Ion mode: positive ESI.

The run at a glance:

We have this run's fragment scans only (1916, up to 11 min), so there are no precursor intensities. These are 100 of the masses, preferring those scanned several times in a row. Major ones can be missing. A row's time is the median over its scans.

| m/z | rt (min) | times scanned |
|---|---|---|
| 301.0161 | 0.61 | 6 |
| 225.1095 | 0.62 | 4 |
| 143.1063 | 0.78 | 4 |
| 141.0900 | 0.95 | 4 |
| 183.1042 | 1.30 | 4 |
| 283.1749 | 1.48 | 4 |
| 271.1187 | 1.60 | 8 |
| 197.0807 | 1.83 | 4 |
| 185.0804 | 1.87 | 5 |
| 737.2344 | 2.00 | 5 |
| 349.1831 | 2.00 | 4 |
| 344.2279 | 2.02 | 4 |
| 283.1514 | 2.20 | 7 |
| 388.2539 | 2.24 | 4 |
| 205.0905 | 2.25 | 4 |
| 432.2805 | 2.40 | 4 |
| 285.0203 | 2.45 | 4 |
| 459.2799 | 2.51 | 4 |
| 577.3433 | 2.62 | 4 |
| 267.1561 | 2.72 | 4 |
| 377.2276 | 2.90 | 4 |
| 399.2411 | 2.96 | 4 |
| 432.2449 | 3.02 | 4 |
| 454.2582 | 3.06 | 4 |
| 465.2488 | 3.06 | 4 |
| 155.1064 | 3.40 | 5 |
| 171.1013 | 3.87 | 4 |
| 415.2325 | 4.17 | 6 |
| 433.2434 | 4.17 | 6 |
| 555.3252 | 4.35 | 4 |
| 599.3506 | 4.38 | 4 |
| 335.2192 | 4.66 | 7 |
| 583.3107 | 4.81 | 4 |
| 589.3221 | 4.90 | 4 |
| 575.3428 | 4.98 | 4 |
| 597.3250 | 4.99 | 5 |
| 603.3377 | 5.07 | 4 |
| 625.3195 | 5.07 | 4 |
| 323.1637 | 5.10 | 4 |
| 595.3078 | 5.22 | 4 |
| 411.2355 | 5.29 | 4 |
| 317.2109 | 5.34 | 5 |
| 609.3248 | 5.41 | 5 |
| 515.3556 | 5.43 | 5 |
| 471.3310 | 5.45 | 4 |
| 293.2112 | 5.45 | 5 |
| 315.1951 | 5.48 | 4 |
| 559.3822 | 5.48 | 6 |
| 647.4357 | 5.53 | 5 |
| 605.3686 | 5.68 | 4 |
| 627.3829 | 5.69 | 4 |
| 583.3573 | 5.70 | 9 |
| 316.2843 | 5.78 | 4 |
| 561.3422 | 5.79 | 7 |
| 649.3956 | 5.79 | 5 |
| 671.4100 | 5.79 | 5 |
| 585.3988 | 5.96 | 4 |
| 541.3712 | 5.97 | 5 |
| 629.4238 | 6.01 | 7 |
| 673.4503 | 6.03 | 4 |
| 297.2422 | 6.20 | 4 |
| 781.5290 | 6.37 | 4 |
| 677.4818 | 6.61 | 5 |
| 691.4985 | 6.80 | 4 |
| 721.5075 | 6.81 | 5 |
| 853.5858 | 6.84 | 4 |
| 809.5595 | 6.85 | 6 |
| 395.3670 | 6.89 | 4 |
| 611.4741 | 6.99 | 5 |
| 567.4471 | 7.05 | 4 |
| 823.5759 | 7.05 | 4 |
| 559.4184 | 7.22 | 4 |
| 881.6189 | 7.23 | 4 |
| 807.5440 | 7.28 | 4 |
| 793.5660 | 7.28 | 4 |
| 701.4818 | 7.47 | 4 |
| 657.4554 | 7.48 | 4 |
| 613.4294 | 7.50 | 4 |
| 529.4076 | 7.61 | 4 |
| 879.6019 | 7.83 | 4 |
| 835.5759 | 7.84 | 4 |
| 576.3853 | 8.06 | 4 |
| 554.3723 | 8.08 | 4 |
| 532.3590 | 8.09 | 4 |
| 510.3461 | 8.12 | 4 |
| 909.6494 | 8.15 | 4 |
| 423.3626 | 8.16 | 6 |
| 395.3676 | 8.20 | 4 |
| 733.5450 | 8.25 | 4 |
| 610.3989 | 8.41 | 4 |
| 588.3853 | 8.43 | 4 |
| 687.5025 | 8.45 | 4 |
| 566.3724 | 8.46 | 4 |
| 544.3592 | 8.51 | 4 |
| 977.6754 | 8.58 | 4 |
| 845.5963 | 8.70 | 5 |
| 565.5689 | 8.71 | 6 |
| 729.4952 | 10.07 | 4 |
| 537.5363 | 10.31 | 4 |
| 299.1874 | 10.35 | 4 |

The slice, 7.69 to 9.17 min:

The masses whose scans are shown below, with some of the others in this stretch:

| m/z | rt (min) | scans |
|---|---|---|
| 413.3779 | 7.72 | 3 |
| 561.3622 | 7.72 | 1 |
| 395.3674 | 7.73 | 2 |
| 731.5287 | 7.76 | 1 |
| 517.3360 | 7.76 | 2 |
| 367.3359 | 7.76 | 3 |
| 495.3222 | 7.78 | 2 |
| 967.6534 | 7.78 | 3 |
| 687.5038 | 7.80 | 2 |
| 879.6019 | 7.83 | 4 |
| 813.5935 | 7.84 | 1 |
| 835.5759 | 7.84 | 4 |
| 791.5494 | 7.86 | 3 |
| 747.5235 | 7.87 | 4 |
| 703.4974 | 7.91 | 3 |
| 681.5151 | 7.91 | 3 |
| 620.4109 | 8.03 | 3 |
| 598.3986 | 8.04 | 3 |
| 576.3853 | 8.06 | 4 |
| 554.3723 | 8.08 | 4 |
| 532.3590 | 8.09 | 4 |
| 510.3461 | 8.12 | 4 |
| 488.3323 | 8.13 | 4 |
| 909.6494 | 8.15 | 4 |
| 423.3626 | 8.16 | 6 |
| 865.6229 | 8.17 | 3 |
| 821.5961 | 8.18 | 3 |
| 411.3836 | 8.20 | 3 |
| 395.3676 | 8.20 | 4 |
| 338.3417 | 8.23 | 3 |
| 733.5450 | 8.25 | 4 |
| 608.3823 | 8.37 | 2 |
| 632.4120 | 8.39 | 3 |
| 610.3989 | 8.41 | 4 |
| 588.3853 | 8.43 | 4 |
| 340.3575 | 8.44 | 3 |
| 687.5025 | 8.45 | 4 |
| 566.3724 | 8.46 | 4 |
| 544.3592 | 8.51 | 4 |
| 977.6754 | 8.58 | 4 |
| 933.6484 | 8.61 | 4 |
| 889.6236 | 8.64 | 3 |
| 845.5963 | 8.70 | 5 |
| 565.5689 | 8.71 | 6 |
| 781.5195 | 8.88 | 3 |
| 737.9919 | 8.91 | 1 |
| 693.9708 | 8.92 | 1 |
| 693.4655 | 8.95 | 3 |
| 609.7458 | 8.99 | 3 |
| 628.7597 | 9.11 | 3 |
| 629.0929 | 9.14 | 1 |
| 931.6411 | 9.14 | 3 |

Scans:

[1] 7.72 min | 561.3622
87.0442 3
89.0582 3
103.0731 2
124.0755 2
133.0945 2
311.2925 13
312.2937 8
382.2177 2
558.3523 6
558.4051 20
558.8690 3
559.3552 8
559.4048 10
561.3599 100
Low-mass fragments fit 124.0755 C7H10NO+, 87.0442 C4H7O2+.

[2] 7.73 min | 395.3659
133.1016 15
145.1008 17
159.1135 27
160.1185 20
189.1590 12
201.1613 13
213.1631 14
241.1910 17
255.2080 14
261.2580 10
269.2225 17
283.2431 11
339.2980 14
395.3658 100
Ion formula probably C29H47+. This scan alone may not settle the call.

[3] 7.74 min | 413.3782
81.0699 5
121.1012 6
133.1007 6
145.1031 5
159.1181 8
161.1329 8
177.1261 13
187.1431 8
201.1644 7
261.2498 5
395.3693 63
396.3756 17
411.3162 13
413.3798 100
Low-mass fragments fit 133.1007 C10H13+, 121.1012 C9H13+, 81.0699 C6H9+.

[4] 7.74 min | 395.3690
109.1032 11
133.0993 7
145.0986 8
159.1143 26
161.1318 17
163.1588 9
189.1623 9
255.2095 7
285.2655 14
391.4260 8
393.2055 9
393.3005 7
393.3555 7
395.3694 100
Low-mass fragments fit 161.1318 C12H17+.

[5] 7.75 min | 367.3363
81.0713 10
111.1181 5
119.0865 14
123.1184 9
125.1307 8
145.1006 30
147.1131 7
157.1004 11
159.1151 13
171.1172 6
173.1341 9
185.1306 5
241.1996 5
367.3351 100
The ion is C27H43+.

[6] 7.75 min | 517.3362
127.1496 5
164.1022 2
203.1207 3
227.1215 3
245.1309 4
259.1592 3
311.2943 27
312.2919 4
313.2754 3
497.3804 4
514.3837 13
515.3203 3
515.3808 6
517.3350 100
Ion formula probably C27H49O9+. This scan alone may not settle the call.

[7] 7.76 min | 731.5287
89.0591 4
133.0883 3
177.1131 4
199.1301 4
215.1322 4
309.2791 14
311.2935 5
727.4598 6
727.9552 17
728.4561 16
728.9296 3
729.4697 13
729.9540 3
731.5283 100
Low-mass fragments fit 89.0591 C4H9O2+.

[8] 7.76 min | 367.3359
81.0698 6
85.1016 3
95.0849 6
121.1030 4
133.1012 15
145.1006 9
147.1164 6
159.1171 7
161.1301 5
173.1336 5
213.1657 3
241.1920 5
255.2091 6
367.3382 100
Formula candidates: C27H43+, score 0.53. Assuming C27H43+: fragments: 255.2091 C19H27+, 159.1171 C12H15+, 147.1164 C11H15+, 145.1006 C11H13+, 133.1012 C10H13+, 95.0849 C7H11+, 85.1016 C6H13+, 81.0698 C6H9+.

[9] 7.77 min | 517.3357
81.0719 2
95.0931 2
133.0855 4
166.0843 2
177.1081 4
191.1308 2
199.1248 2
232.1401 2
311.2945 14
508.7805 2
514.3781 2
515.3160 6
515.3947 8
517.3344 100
Ion formula probably C27H49O9+. This scan alone may not settle the call.

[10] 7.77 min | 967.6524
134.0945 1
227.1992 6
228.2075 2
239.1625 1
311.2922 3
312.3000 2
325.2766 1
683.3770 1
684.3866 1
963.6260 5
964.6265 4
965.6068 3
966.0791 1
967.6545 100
Ion formula probably C48H96NaO17+. Another ion of the same compound would help confirm this.

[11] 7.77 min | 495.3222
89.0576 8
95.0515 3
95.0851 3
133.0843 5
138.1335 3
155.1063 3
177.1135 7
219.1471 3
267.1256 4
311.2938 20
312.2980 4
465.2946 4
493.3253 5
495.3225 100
Low-mass fragments fit 155.1063 C9H15O2+, 95.0851 C7H11+.

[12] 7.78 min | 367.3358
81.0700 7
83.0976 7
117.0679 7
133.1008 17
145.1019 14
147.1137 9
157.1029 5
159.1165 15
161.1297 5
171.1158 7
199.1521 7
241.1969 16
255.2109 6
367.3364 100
The ion is C27H43+.

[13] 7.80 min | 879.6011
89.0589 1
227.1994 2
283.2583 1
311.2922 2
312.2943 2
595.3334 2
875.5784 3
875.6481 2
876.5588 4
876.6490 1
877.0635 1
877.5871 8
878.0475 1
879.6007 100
Ion formula probably C44H88NaO15+. Another ion of the same compound would help confirm this.

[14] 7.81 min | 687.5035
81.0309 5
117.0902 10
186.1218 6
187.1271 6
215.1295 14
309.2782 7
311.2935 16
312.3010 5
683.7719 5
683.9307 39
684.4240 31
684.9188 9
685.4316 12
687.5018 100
No confident match or formula.

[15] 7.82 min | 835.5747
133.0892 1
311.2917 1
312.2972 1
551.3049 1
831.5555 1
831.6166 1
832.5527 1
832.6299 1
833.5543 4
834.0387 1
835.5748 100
Ion formula probably C42H84NaO14+. Another ion of the same compound would help confirm this.

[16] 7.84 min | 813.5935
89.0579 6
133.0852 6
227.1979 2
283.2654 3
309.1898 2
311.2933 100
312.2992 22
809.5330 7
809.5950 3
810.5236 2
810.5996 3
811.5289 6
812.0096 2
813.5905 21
[M+H]+ of C42H84O14; a weak lead is CCCCCCCCCCCCCCCCCC(=O)OCCOCCOCCOCCOCCOCCOCCOCCOCCOCCOCCOCCO or something close to it. This scan alone may not settle the call. Estimated probability 0.54.
Fragment ions: 133.0852 = C6H13O3+; 311.2933 = C20H39O2+; 813.5905 = precursor

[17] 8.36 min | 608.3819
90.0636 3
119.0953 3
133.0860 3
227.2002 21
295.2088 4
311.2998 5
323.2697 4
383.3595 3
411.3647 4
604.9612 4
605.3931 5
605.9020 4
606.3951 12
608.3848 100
Low-mass fragments fit 133.0860 C6H13O3+.

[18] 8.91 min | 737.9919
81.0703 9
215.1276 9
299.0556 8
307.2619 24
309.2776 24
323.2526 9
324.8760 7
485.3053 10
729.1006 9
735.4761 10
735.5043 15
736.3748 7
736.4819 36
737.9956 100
Low-mass fragments fit 81.0703 C6H9+.

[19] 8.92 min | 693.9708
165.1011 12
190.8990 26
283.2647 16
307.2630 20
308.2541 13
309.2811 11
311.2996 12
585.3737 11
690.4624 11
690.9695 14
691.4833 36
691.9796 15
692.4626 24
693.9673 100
Not annotated.

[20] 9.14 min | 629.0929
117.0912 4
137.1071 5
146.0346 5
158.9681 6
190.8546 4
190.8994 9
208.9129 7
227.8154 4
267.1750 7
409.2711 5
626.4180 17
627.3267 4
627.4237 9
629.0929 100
Low-mass fragments fit 137.1071 C8H13N2+, 117.0912 C6H13O2+.

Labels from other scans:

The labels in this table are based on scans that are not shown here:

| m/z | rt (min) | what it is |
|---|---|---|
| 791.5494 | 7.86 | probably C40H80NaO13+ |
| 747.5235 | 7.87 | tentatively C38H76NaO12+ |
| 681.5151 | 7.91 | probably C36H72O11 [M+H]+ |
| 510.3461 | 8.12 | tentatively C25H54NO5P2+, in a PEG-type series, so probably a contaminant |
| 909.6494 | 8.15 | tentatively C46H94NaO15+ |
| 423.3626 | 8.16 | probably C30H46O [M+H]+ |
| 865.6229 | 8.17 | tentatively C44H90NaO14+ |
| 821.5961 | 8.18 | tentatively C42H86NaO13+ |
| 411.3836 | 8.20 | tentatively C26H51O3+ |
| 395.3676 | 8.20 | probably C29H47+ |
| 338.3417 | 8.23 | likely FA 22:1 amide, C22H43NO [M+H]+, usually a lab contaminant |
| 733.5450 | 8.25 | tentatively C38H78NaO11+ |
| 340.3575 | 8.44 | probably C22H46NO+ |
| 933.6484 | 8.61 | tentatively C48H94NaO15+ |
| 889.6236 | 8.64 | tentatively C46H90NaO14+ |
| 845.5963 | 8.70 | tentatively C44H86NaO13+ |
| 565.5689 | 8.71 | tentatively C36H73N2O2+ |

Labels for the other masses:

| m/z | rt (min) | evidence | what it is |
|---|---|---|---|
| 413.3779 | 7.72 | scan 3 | unknown |
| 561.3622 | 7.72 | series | likely a PEG-type polymer or detergent, in a series with steps of C2H4O |
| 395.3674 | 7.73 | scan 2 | tentatively C29H47+ |
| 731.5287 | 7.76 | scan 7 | unknown |
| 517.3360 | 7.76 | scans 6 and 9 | tentatively C27H49O9+, in a PEG-type series, so probably a contaminant |
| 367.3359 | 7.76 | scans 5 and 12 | probably C27H43+ |
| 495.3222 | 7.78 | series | likely a PEG-type polymer or detergent, in a series with steps of C2H4O |
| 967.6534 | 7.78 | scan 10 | tentatively C48H96NaO17+ |
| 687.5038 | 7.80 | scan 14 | unknown |
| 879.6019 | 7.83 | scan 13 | tentatively C44H88NaO15+ |
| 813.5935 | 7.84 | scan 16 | tentatively CCCCCCCCCCCCCCCCCC(=O)OCCOCCOCCOCCOCCOCCOCCOCCOCCOCCOCCOCCO or an isomer, C42H84O14 [M+H]+, usually a lab contaminant |
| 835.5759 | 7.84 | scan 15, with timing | probably [M+Na]+ of the molecule that gives 813.5935 (C42H84O14), usually a lab contaminant |
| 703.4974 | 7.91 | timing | probably [M+Na]+ of the molecule that gives 681.5151 (C36H72O11) |
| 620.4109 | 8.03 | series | likely a PEG-type polymer or detergent, in a series with steps of C2H4O |
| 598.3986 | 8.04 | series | likely a PEG-type polymer or detergent, in a series with steps of C2H4O |
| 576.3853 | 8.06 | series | likely a PEG-type polymer or detergent, in a series with steps of C2H4O |
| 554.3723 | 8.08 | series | likely a PEG-type polymer or detergent, in a series with steps of C2H4O |
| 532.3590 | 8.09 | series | likely a PEG-type polymer or detergent, in a series with steps of C2H4O |
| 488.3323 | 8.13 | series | likely a PEG-type polymer or detergent, in a series with steps of C2H4O |
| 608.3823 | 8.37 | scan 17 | unknown |
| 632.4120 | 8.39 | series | likely a PEG-type polymer or detergent, in a series with steps of C2H4O |
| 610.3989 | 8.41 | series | likely a PEG-type polymer or detergent, in a series with steps of C2H4O |
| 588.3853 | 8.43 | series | likely a PEG-type polymer or detergent, in a series with steps of C2H4O |
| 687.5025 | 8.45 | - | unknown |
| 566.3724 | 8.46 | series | likely a PEG-type polymer or detergent, in a series with steps of C2H4O |
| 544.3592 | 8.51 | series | likely a PEG-type polymer or detergent, in a series with steps of C2H4O |
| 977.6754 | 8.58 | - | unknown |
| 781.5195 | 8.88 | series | likely a PEG-type polymer or detergent, in a series with steps of C2H4O |
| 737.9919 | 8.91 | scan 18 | unknown |
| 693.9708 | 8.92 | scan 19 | unknown |
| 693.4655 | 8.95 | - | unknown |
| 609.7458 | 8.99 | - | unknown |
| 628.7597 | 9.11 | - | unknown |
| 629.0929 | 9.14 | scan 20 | unknown |
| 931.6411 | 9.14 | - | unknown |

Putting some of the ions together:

- At 7.84 min, 2 masses probably come from one molecule, tentatively CCCCCCCCCCCCCCCCCC(=O)OCCOCCOCCOCCOCCOCCOCCOCCOCCOCCOCCOCCO or an isomer (C42H84O14), usually a lab contaminant: 813.5935 [M+H]+ and 835.5759 [M+Na]+.
- At 7.91 min, 2 masses probably come from one molecule, C36H72O11: 681.5151 [M+H]+ and 703.4974 [M+Na]+.